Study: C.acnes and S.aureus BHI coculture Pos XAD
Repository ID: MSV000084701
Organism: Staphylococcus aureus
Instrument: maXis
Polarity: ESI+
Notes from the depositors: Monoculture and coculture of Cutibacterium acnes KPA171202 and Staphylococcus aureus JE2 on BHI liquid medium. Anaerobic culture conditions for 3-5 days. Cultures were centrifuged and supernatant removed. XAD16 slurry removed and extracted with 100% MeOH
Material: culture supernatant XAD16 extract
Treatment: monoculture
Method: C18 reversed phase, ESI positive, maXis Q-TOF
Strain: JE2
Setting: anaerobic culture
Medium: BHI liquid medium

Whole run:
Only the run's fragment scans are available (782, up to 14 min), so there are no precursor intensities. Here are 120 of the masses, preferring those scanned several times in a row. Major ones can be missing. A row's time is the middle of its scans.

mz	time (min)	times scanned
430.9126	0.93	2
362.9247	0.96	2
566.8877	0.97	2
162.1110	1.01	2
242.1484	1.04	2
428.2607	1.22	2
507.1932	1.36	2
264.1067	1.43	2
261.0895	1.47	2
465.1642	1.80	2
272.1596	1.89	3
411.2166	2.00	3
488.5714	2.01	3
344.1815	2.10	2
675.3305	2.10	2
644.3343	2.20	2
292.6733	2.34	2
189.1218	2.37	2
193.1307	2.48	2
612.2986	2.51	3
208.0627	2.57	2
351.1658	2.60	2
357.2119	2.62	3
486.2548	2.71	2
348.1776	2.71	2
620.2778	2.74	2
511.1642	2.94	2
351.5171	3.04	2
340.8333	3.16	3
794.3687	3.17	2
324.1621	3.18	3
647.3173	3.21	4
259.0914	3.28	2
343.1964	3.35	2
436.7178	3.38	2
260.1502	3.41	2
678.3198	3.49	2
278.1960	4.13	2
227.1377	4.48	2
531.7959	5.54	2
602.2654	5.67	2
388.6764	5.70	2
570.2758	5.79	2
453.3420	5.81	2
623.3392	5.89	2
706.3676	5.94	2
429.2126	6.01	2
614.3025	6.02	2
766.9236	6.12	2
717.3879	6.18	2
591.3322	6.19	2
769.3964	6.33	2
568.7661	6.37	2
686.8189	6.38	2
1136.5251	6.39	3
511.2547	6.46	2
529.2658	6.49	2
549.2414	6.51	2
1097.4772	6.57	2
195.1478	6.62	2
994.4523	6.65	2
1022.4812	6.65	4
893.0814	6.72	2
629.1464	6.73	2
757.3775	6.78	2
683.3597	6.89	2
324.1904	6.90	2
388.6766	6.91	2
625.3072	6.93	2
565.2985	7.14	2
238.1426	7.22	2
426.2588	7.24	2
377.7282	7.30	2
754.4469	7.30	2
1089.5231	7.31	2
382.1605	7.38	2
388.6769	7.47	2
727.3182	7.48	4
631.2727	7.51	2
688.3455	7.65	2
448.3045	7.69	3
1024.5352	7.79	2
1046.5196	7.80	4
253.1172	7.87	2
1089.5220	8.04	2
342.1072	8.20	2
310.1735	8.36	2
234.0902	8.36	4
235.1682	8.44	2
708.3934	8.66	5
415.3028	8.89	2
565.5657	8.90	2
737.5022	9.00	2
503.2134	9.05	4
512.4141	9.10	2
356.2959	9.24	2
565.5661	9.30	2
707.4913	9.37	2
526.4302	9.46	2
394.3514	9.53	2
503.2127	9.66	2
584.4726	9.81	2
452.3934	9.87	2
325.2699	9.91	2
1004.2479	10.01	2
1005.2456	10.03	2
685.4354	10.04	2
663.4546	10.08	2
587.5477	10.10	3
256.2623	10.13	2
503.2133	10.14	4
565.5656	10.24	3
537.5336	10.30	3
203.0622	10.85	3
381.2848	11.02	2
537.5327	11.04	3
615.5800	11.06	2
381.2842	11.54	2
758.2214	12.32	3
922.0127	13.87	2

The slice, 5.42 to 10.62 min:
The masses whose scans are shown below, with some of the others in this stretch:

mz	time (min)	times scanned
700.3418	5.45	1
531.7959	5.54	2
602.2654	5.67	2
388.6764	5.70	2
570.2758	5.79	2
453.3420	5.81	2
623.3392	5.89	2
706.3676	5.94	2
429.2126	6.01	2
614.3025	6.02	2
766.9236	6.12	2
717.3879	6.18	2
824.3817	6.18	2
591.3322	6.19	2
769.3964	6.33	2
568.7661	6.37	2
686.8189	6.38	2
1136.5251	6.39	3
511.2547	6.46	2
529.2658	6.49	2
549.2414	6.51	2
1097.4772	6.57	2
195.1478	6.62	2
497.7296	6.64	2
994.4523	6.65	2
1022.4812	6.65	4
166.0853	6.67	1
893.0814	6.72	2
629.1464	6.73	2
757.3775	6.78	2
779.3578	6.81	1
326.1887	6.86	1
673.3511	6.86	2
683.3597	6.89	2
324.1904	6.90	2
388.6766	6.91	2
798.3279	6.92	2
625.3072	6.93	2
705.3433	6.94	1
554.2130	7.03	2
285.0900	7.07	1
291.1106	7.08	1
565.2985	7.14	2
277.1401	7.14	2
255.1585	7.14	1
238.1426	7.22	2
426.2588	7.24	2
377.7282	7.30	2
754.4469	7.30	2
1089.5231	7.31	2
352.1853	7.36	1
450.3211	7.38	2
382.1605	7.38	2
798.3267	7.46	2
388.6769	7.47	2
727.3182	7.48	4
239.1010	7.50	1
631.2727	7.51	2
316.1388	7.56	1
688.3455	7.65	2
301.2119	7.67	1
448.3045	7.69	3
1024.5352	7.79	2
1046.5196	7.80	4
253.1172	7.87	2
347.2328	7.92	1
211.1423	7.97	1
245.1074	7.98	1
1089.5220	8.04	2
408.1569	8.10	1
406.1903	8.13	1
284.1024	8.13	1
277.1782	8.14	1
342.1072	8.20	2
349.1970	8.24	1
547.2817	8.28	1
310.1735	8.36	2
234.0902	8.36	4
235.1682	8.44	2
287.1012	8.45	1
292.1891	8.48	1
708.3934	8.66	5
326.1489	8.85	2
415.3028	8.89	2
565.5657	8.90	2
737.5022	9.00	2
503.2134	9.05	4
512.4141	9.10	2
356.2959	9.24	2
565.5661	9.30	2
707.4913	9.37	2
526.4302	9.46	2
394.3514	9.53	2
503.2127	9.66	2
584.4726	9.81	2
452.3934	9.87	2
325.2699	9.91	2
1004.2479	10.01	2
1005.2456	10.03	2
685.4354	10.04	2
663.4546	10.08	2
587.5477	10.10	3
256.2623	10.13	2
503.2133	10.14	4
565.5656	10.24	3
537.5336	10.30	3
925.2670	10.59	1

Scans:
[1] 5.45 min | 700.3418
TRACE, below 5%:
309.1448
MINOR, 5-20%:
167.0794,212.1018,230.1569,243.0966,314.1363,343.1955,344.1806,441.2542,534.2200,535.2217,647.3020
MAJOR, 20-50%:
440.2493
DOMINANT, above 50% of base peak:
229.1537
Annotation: C38H44F2N7O4+ fits the precursor's mass; [M+H]+ of C38H43F2N7O4. Structure not assigned.
Peak formulas, by exact mass:
  343.1955 C21H25F2N2+
  229.1537 C11H21N2O3+
  212.1018 C9H14N3O3+

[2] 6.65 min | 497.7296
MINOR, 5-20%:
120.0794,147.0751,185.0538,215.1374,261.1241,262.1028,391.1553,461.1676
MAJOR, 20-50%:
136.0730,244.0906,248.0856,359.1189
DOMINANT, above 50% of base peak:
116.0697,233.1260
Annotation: Small ions: 147.0751 C5H11N2O3+, 116.0697 C5H10NO2+. Formula: undetermined. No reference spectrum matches.

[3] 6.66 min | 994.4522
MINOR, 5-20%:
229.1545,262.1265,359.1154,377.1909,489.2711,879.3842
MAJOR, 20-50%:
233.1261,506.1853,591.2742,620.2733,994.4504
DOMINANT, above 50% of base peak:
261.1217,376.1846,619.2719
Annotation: Ion formula probably C47H64N9O15+.
Peak formulas, by exact mass:
  994.4504 C47H64N9O15+ precursor
  261.1217 C14H17N2O3+
  229.1545 C11H21N2O3+

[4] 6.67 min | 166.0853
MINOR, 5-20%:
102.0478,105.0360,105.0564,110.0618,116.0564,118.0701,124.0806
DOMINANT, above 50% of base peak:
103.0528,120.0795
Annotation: [M+H]+ of C9H11NO2, probably Phenylalanine, NC(Cc1ccccc1)C(=O)O. This scan alone may not settle the call.
Chance of each structure for C9H11NO2 [M+H]+:
  Phenylalanine, NC(Cc1ccccc1)C(=O)O 0.85
  something else 0.15
Peak formulas, by exact mass:
  120.0795 C8H10N+ phenylalanine immonium

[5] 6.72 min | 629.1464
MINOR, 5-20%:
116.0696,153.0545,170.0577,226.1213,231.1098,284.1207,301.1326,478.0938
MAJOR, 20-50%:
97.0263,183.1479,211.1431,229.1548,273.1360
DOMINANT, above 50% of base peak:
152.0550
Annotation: Ion formula probably C20H26N10O12P+.
Chance of each structure for C20H25N10O12P [M+H]+:
  Nc1nc2c(ncn2C2OC(COP(=O)(O)OC3C(CO)OC(n4cnc5c(=O)[nH]c(N)nc54)C3O)C(O)C2O)c(=O)[nH]1 0.38
  Nc1nc2c(ncn2C2OC(COP(=O)(O)OC3C(O)C(CO)OC3n3cnc4c(=O)[nH]c(N)nc43)C(O)C2O)c(=O)[nH]1 0.06
  Nc1nc2c(ncn2C2OC(COP(=O)(O)OCC3OC(n4cnc5c(=O)[nH]c(N)nc54)C(O)C3O)C(O)C2O)c(=O)[nH]1 0.03
  something else 0.53
Peak formulas, by exact mass:
  229.1548 C11H21N2O3+
  153.0545 C8H9O3+
  152.0550 C4H10NO5+
  116.0696 C5H10NO2+

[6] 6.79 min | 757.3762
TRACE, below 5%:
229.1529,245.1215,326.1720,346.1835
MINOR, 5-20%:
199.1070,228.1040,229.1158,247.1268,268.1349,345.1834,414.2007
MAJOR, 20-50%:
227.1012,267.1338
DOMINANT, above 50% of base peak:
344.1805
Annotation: Ion formula probably C37H53N6O11+.
Peak formulas, by exact mass:
  414.2007 C22H28N3O5+
  344.1805 C15H26N3O6+
  229.1529 C11H21N2O3+
  229.1158 C8H15N5O3+•
  227.1012 C10H15N2O4+
  199.1070 C9H15N2O3+

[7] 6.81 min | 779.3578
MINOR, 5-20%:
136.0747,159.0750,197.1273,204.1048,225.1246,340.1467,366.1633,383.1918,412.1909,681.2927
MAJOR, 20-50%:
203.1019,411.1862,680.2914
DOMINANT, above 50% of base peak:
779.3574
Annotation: Ion formula probably C37H52N6NaO11+. This ion alone may not settle the call.
Peak formulas, by exact mass:
  779.3574 C37H52N6NaO11+ precursor
  225.1246 C14H18NaO+
  197.1273 C10H17N2O2+
  159.0750 C6H11N2O3+
  136.0747 C8H10NO+

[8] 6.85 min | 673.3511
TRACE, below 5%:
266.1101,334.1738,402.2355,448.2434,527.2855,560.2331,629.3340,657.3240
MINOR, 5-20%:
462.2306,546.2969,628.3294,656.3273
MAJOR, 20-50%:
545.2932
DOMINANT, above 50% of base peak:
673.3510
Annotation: C31H50N6NaO9+; most likely C31H50N6O9 as [M+Na]+. No structure assigned.
Peak formulas, by exact mass:
  673.3510 C31H50N6NaO9+ precursor
  656.3273 C31H47N5NaO9+ loss of NH3
  628.3294 C30H47N5NaO8+ loss of CH3NO
  560.2331 C24H35N5NaO9+

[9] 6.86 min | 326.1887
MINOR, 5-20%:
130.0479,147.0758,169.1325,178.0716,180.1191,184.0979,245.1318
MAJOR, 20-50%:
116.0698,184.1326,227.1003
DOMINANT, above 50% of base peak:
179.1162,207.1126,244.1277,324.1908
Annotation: Small ions: 116.0698 C5H10NO2+. Formula: undetermined. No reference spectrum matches.

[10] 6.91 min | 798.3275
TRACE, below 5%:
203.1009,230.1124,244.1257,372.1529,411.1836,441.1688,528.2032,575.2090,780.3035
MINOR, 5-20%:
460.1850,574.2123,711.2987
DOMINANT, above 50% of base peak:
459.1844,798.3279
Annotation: C35H49N7NaO13+; most likely C35H49N7O13 as [M+Na]+. No structure assigned. Class: Polypeptides. This ion alone may not settle the call.
Peak formulas, by exact mass:
  798.3279 C35H49N7NaO13+ precursor
  711.2987 C34H43N6O11+

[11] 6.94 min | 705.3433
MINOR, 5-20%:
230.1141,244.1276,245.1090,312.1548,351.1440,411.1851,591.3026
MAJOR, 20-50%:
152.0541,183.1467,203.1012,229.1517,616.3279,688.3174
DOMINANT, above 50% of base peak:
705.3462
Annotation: Mass differences fit NH3 to 688.3174. Formula: undetermined. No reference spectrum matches.

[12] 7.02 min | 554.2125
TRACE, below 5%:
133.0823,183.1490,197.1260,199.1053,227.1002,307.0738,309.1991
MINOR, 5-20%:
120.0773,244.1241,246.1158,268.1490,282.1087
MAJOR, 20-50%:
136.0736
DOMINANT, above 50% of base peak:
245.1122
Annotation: Ion formula probably C28H32N3O9+. This scan alone may not settle the call.
Peak formulas, by exact mass:
  268.1490 C9H22N3O6+
  245.1122 C10H17N2O5+
  120.0773 C3H10N3O2+

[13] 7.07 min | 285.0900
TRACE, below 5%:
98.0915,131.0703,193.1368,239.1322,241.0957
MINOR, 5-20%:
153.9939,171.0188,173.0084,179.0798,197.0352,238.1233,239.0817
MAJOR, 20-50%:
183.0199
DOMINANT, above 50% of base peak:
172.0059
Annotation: C12H17N2O4S+; most likely C12H16N2O4S as [M+H]+. No structure assigned. This scan alone may not settle the call.
Chance of each structure for C12H16N2O4S [M+H]+:
  CC(=O)c1nc(C(=O)NC(CC(C)C)C(=O)O)cs1 (in silico) 0.19
  something else 0.81
Peak formulas, by exact mass:
  179.0798 C9H11N2O2+
  172.0059 C6H6NO3S+

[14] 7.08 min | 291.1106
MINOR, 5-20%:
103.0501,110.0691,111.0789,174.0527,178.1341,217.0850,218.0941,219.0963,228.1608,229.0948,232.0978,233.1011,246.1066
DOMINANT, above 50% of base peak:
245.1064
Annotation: C18H15N2O2+; most likely C18H14N2O2 as [M+H]+. No structure assigned. This scan alone may not settle the call.
Peak formulas, by exact mass:
  245.1064 C17H13N2+ loss of CH2O2
  232.0978 C16H12N2+•
  103.0501 C3H7N2O2+

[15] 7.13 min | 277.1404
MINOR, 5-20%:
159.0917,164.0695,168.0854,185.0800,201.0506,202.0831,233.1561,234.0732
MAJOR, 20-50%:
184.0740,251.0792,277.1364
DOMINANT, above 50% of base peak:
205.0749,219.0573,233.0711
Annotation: Composition C14H22NaO4+; not identified further. This ion alone may not settle the call. Much of the strong signal is not assigned to this ion.

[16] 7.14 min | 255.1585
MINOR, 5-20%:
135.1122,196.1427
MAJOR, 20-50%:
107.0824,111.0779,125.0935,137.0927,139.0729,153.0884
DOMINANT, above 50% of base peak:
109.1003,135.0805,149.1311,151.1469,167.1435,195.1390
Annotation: Mass differences fit C6H10O4 to 109.1003. Small ions: 167.1435 C11H19O+, 151.1469 C11H19+, 135.1122 C5H15N2O2+, 135.0805 C9H11O+, 109.1003 C8H13+. Formula: undetermined. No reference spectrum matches.

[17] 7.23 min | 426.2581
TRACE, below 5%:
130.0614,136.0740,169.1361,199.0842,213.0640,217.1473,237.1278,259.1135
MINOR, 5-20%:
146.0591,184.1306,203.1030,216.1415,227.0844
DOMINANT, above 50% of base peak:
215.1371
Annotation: Ion formula probably C21H36N3O6+. This scan alone may not settle the call.
Peak formulas, by exact mass:
  227.0844 C18H11+
  215.1371 C10H19N2O3+
  213.0640 C12H9N2O2+
  203.1030 C8H15N2O4+
  146.0591 C9H8NO+
  130.0614 C4H8N3O2+

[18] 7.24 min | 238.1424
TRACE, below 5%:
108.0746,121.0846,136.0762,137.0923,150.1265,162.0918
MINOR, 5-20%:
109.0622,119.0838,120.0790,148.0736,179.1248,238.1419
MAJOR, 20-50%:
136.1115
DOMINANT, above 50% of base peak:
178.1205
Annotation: Composition C13H20NO3+; not identified further. This scan alone may not settle the call. Much of the strong signal is not assigned to this ion.

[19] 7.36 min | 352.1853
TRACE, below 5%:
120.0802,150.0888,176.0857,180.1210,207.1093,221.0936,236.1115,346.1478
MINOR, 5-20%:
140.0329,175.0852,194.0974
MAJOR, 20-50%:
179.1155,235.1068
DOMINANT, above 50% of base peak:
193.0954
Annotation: Ion formula probably C17H26N3O5+.
Peak formulas, by exact mass:
  235.1068 C12H15N2O3+
  193.0954 C10H13N2O2+
  175.0852 C10H11N2O+
  140.0329 C6H6NO3+

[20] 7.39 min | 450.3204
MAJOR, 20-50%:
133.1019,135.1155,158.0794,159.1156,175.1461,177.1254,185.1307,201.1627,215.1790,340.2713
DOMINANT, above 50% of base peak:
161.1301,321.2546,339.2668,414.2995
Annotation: C26H44NO5+; most likely C26H43NO5 as [M+H]+. No structure assigned. This scan alone may not settle the call.
Chance of each structure for C26H43NO5 [M+H]+:
  Glycohyodeoxycholic acid, CC(CCC(=O)NCC(=O)O)C1CCC2C3CC(O)C4CC(O)CCC4(C)C3CCC12C 0.09
  Glycoursodeoxycholic acid, CC(CCC(=O)NCC(=O)O)C1CCC2C3C(O)CC4CC(O)CCC4(C)C3CCC12C 0.05
  glycodeoxycholic acid, CC(CCC(=O)NCC(=O)O)C1CCC2C3CCC4CC(O)CCC4(C)C3CC(O)C12C 0.03
  something else 0.83
Peak formulas, by exact mass:
  414.2995 C26H40NO3+ loss of 2 H2O
  339.2668 C24H35O+
  321.2546 C24H33+
  215.1790 C16H23+
  201.1627 C15H21+
  185.1307 C14H17+
  159.1156 C12H15+
  135.1155 C10H15+

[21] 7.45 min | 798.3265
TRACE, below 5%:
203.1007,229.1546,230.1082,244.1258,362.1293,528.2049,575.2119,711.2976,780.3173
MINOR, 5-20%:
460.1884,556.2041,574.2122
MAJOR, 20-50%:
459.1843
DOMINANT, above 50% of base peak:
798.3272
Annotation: C35H49N7NaO13+; most likely C35H49N7O13 as [M+Na]+. No structure assigned. This ion alone may not settle the call.
Peak formulas, by exact mass:
  798.3272 C35H49N7NaO13+ precursor
  780.3173 C35H47N7NaO12+ loss of H2O

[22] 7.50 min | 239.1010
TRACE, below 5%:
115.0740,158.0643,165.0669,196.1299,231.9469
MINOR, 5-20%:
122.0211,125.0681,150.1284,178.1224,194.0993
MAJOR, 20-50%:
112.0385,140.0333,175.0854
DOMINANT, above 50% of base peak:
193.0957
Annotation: C11H15N2O4+; most likely C11H14N2O4 as [M+H]+. No structure assigned.
Chance of each structure for C11H14N2O4 [M+H]+:
  CC(C)C(NC(=O)c1cccc(=O)[nH]1)C(=O)O 0.12
  CC(C)C(NC(=O)c1ncccc1O)C(=O)O (in silico) 0.07
  something else 0.81
Peak formulas, by exact mass:
  193.0957 C10H13N2O2+ loss of CH2O2
  175.0854 C10H11N2O+ loss of CH2O2 + H2O
  140.0333 C6H6NO3+ loss of C5H9NO
  115.0740 C6H11O2+
  112.0385 C5H6NO2+

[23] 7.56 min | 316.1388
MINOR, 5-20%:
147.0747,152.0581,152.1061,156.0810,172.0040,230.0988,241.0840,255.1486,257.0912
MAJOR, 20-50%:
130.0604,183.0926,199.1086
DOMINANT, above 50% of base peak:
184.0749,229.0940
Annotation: Small ions: 156.0810 C11H10N+. Formula: undetermined. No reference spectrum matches.

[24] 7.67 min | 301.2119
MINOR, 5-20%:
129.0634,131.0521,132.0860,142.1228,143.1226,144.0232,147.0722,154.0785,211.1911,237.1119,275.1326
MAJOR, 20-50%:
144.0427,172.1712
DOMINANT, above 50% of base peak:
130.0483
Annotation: Composition C15H29N2O4+; not identified further. This scan alone may not settle the call. Much of the strong signal is not assigned to this ion.

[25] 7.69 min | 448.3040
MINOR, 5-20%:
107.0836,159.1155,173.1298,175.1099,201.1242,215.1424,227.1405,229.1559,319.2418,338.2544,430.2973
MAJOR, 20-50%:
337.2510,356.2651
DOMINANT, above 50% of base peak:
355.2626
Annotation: Ion formula probably C26H42NO5+. This ion alone may not settle the call.
Peak formulas, by exact mass:
  355.2626 C24H35O2+ loss of C2H7NO3
  337.2510 C24H33O+
  319.2418 C24H31+
  215.1424 C15H19O+
  159.1155 C12H15+

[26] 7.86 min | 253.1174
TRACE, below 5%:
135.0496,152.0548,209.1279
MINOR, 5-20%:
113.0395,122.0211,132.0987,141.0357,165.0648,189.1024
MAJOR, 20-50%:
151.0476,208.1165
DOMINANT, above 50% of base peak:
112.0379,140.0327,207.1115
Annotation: Mass differences fit CH2O2 to 207.1115, CH2O2 + H2O to 189.1024. Formula: undetermined. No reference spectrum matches.

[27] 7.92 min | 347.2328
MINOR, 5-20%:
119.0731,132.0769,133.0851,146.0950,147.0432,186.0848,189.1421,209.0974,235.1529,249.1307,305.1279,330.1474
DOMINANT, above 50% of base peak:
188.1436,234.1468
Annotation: C20H31N2O3+; most likely C20H30N2O3 as [M+H]+. No structure assigned.
Chance of each structure for C20H30N2O3 [M+H]+:
  CC(C)CC(NC(Cc1ccccc1)C(=O)N1CCCCC1)C(=O)O (in silico) 0.11
  something else 0.89
Peak formulas, by exact mass:
  234.1468 C14H20NO2+
  188.1436 C13H18N+
  147.0432 C9H7O2+
  146.0950 C10H12N+

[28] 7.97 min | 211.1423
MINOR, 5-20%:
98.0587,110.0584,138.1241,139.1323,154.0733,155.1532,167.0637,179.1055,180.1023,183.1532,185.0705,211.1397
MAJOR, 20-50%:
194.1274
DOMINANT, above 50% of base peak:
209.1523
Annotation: Ion formula probably C11H19N2O2+. The call may need more than this one scan. Much of the strong signal is not assigned to this ion.

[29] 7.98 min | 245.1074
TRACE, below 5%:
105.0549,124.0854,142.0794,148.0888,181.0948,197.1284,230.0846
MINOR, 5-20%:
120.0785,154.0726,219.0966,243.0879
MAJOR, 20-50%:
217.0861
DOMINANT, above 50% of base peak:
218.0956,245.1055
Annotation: Ion formula probably C17H13N2+. This scan alone may not settle the call.
Peak formulas, by exact mass:
  245.1055 C17H13N2+ precursor
  218.0956 C16H12N+ loss of HCN

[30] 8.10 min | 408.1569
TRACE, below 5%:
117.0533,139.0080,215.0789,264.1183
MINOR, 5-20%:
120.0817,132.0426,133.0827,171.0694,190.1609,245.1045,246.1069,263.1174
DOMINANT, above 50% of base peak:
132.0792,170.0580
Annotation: Ion formula probably C22H22N3O5+. This scan alone may not settle the call.

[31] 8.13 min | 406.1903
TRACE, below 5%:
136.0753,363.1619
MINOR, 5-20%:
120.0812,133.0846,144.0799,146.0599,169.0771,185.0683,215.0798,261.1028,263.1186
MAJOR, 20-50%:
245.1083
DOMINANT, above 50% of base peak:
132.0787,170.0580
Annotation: Small ions: 144.0799 C10H10N+, 120.0812 C8H10N+. Formula: undetermined. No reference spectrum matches.

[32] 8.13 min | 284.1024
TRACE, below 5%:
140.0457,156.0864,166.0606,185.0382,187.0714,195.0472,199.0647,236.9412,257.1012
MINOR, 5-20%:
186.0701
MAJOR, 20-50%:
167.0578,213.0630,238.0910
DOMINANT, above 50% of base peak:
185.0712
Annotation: C15H14N3O3+; most likely C15H13N3O3 as [M+H]+. No structure assigned. This scan alone may not settle the call.
Chance of each structure for C15H13N3O3 [M+H]+:
  2-(9H-pyrido[3,4-b]indole-3-carbonylamino)propanoic acid, CC(NC(=O)c1cc2c(cn1)[nH]c1ccccc12)C(=O)O 0.26
  CC(NC(=O)c1nccc2c1[nH]c1ccccc12)C(=O)O (in silico) 0.13
  something else 0.61
Peak formulas, by exact mass:
  185.0712 C11H9N2O+ loss of C4H5NO2
  167.0578 C8H9NO3+•

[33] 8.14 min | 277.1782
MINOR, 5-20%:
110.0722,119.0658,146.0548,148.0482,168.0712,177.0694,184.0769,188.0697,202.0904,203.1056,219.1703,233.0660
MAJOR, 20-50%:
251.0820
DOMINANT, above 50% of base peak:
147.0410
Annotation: Ion formula probably C17H25O3+. This scan alone may not settle the call. Much of the strong signal is not assigned to this ion.

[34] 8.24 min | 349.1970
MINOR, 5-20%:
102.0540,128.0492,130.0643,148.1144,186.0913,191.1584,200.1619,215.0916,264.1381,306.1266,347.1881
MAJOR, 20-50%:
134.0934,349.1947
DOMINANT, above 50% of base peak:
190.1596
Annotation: Small ions: 130.0643 C9H8N+, 128.0492 C9H6N+, 102.0540 C4H8NO2+. Formula: undetermined. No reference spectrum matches.

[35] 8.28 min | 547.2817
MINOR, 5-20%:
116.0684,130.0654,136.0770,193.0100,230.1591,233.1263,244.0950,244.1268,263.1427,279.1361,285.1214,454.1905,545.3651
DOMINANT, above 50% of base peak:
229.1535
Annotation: Small ions: 130.0654 C9H8N+. Formula: undetermined. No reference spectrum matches.

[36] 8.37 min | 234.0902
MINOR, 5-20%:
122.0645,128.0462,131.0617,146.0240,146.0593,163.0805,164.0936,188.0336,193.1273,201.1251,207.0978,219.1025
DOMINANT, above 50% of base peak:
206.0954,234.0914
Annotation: Ion formula probably C16H12NO+. The call may need more than this one scan.
Peak formulas, by exact mass:
  234.0914 C16H12NO+ precursor
  206.0954 C15H12N+ loss of CO
  146.0593 C9H8NO+ loss of C7H4

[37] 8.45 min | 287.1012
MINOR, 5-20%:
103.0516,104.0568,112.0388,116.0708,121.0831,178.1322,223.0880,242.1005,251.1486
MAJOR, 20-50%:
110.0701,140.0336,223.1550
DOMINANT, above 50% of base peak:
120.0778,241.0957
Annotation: Mass differences fit CH2O2 to 241.0957. Small ions: 140.0336 C6H6NO3+, 116.0708 C5H10NO2+, 112.0388 C5H6NO2+, 110.0701 C5H8N3+. Formula: undetermined. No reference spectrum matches.

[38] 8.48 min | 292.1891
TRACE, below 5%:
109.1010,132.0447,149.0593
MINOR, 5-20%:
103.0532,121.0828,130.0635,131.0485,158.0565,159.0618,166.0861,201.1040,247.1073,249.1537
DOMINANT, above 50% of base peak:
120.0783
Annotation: C17H26NO3+; most likely C17H25NO3 as [M+H]+. No structure assigned.
Chance of each structure for C17H25NO3 [M+H]+:
  Phe-C8:0, CCCCCCCC(=O)NC(Cc1ccccc1)C(=O)O 0.15
  something else 0.85
Peak formulas, by exact mass:
  166.0861 C9H12NO2+
  149.0593 C9H9O2+
  131.0485 C9H7O+
  103.0532 C8H7+

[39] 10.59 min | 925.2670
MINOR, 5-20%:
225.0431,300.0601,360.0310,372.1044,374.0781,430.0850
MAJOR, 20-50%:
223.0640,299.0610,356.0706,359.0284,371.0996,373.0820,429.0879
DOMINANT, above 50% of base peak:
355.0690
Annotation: Likely siloxane background ion.

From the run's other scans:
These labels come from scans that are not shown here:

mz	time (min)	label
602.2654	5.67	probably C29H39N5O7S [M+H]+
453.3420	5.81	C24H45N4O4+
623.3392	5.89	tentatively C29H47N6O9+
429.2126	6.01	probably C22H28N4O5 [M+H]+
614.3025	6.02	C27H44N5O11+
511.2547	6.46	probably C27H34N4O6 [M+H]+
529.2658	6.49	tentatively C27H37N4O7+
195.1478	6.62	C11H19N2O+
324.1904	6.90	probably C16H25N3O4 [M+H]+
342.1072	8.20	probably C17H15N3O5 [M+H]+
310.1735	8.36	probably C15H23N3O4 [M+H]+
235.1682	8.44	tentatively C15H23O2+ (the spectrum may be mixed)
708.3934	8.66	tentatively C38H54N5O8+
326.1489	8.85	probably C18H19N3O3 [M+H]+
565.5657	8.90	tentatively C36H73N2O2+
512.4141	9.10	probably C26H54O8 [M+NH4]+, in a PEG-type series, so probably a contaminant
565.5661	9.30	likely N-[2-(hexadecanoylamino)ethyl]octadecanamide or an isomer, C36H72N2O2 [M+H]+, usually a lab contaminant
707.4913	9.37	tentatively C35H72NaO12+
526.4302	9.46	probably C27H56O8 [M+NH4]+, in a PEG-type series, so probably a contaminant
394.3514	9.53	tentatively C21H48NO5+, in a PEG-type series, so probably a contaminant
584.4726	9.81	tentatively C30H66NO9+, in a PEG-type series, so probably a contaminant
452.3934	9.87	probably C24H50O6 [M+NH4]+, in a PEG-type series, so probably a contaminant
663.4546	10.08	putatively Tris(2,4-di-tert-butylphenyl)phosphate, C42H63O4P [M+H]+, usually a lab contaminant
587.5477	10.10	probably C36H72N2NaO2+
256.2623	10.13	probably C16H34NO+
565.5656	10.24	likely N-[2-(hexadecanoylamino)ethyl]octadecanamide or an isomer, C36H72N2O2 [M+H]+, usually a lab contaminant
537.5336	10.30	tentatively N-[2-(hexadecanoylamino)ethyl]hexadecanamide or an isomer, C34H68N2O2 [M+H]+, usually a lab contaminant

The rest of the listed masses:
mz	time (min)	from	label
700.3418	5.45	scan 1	probably C38H43F2N7O4 [M+H]+
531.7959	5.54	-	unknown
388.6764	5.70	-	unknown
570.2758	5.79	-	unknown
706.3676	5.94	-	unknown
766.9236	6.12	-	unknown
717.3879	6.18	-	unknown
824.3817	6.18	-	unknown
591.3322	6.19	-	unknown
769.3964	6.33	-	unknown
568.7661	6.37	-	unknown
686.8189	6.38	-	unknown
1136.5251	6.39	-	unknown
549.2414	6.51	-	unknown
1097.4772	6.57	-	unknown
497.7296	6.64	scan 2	unknown
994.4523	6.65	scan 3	tentatively C47H64N9O15+
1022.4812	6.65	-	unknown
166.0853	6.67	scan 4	likely Phenylalanine, C9H11NO2 [M+H]+
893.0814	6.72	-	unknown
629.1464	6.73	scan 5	tentatively C20H26N10O12P+
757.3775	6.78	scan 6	tentatively C37H53N6O11+
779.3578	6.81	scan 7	tentatively C37H52N6NaO11+
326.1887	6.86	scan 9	unknown
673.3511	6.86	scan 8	probably C31H50N6O9 [M+Na]+
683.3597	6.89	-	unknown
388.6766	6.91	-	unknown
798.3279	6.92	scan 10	probably C35H49N7O13 [M+Na]+
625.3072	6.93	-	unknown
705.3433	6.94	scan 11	unknown
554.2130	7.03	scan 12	tentatively C28H32N3O9+
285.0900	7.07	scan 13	probably C12H16N2O4S [M+H]+
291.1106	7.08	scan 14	probably C18H14N2O2 [M+H]+
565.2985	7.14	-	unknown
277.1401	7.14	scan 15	probably C14H22NaO4+ (the spectrum may be mixed)
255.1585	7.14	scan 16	unknown
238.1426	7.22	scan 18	probably C13H20NO3+ (the spectrum may be mixed)
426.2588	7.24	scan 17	tentatively C21H36N3O6+
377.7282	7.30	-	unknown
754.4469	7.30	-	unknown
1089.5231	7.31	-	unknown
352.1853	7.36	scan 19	tentatively C17H26N3O5+
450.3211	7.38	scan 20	probably C26H43NO5 [M+H]+
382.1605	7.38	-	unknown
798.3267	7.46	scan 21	probably C35H49N7O13 [M+Na]+
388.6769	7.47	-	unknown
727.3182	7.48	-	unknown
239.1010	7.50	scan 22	probably C11H14N2O4 [M+H]+
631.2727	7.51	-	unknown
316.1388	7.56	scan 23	unknown
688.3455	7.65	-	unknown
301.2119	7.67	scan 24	probably C15H29N2O4+ (the spectrum may be mixed)
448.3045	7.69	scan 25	tentatively C26H42NO5+
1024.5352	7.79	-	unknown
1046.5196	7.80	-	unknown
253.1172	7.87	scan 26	unknown
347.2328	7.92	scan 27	probably C20H30N2O3 [M+H]+
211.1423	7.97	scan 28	tentatively C11H19N2O2+ (the spectrum may be mixed)
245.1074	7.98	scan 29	tentatively C17H13N2+
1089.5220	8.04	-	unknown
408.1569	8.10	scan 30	tentatively C22H22N3O5+
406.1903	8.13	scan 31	unknown
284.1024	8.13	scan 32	probably C15H13N3O3 [M+H]+
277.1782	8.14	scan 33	tentatively C17H25O3+ (the spectrum may be mixed)
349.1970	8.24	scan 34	unknown
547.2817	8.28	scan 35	unknown
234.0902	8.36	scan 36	tentatively C16H12NO+
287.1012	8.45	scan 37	unknown
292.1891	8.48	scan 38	probably C17H25NO3 [M+H]+
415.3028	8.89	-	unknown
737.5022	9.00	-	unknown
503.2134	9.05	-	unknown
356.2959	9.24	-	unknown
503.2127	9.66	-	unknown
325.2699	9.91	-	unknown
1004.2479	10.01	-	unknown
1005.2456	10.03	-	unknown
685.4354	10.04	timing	probably [M+Na]+ of the molecule that gives 663.4546 (putatively Tris(2,4-di-tert-butylphenyl)phosphate), usually a lab contaminant
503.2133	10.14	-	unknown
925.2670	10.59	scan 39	probably a siloxane background ion

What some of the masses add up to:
- At 10.08 min, 2 masses probably come from one molecule, putatively Tris(2,4-di-tert-butylphenyl)phosphate (C42H63O4P), usually a lab contaminant: 663.4546 [M+H]+ and 685.4354 [M+Na]+.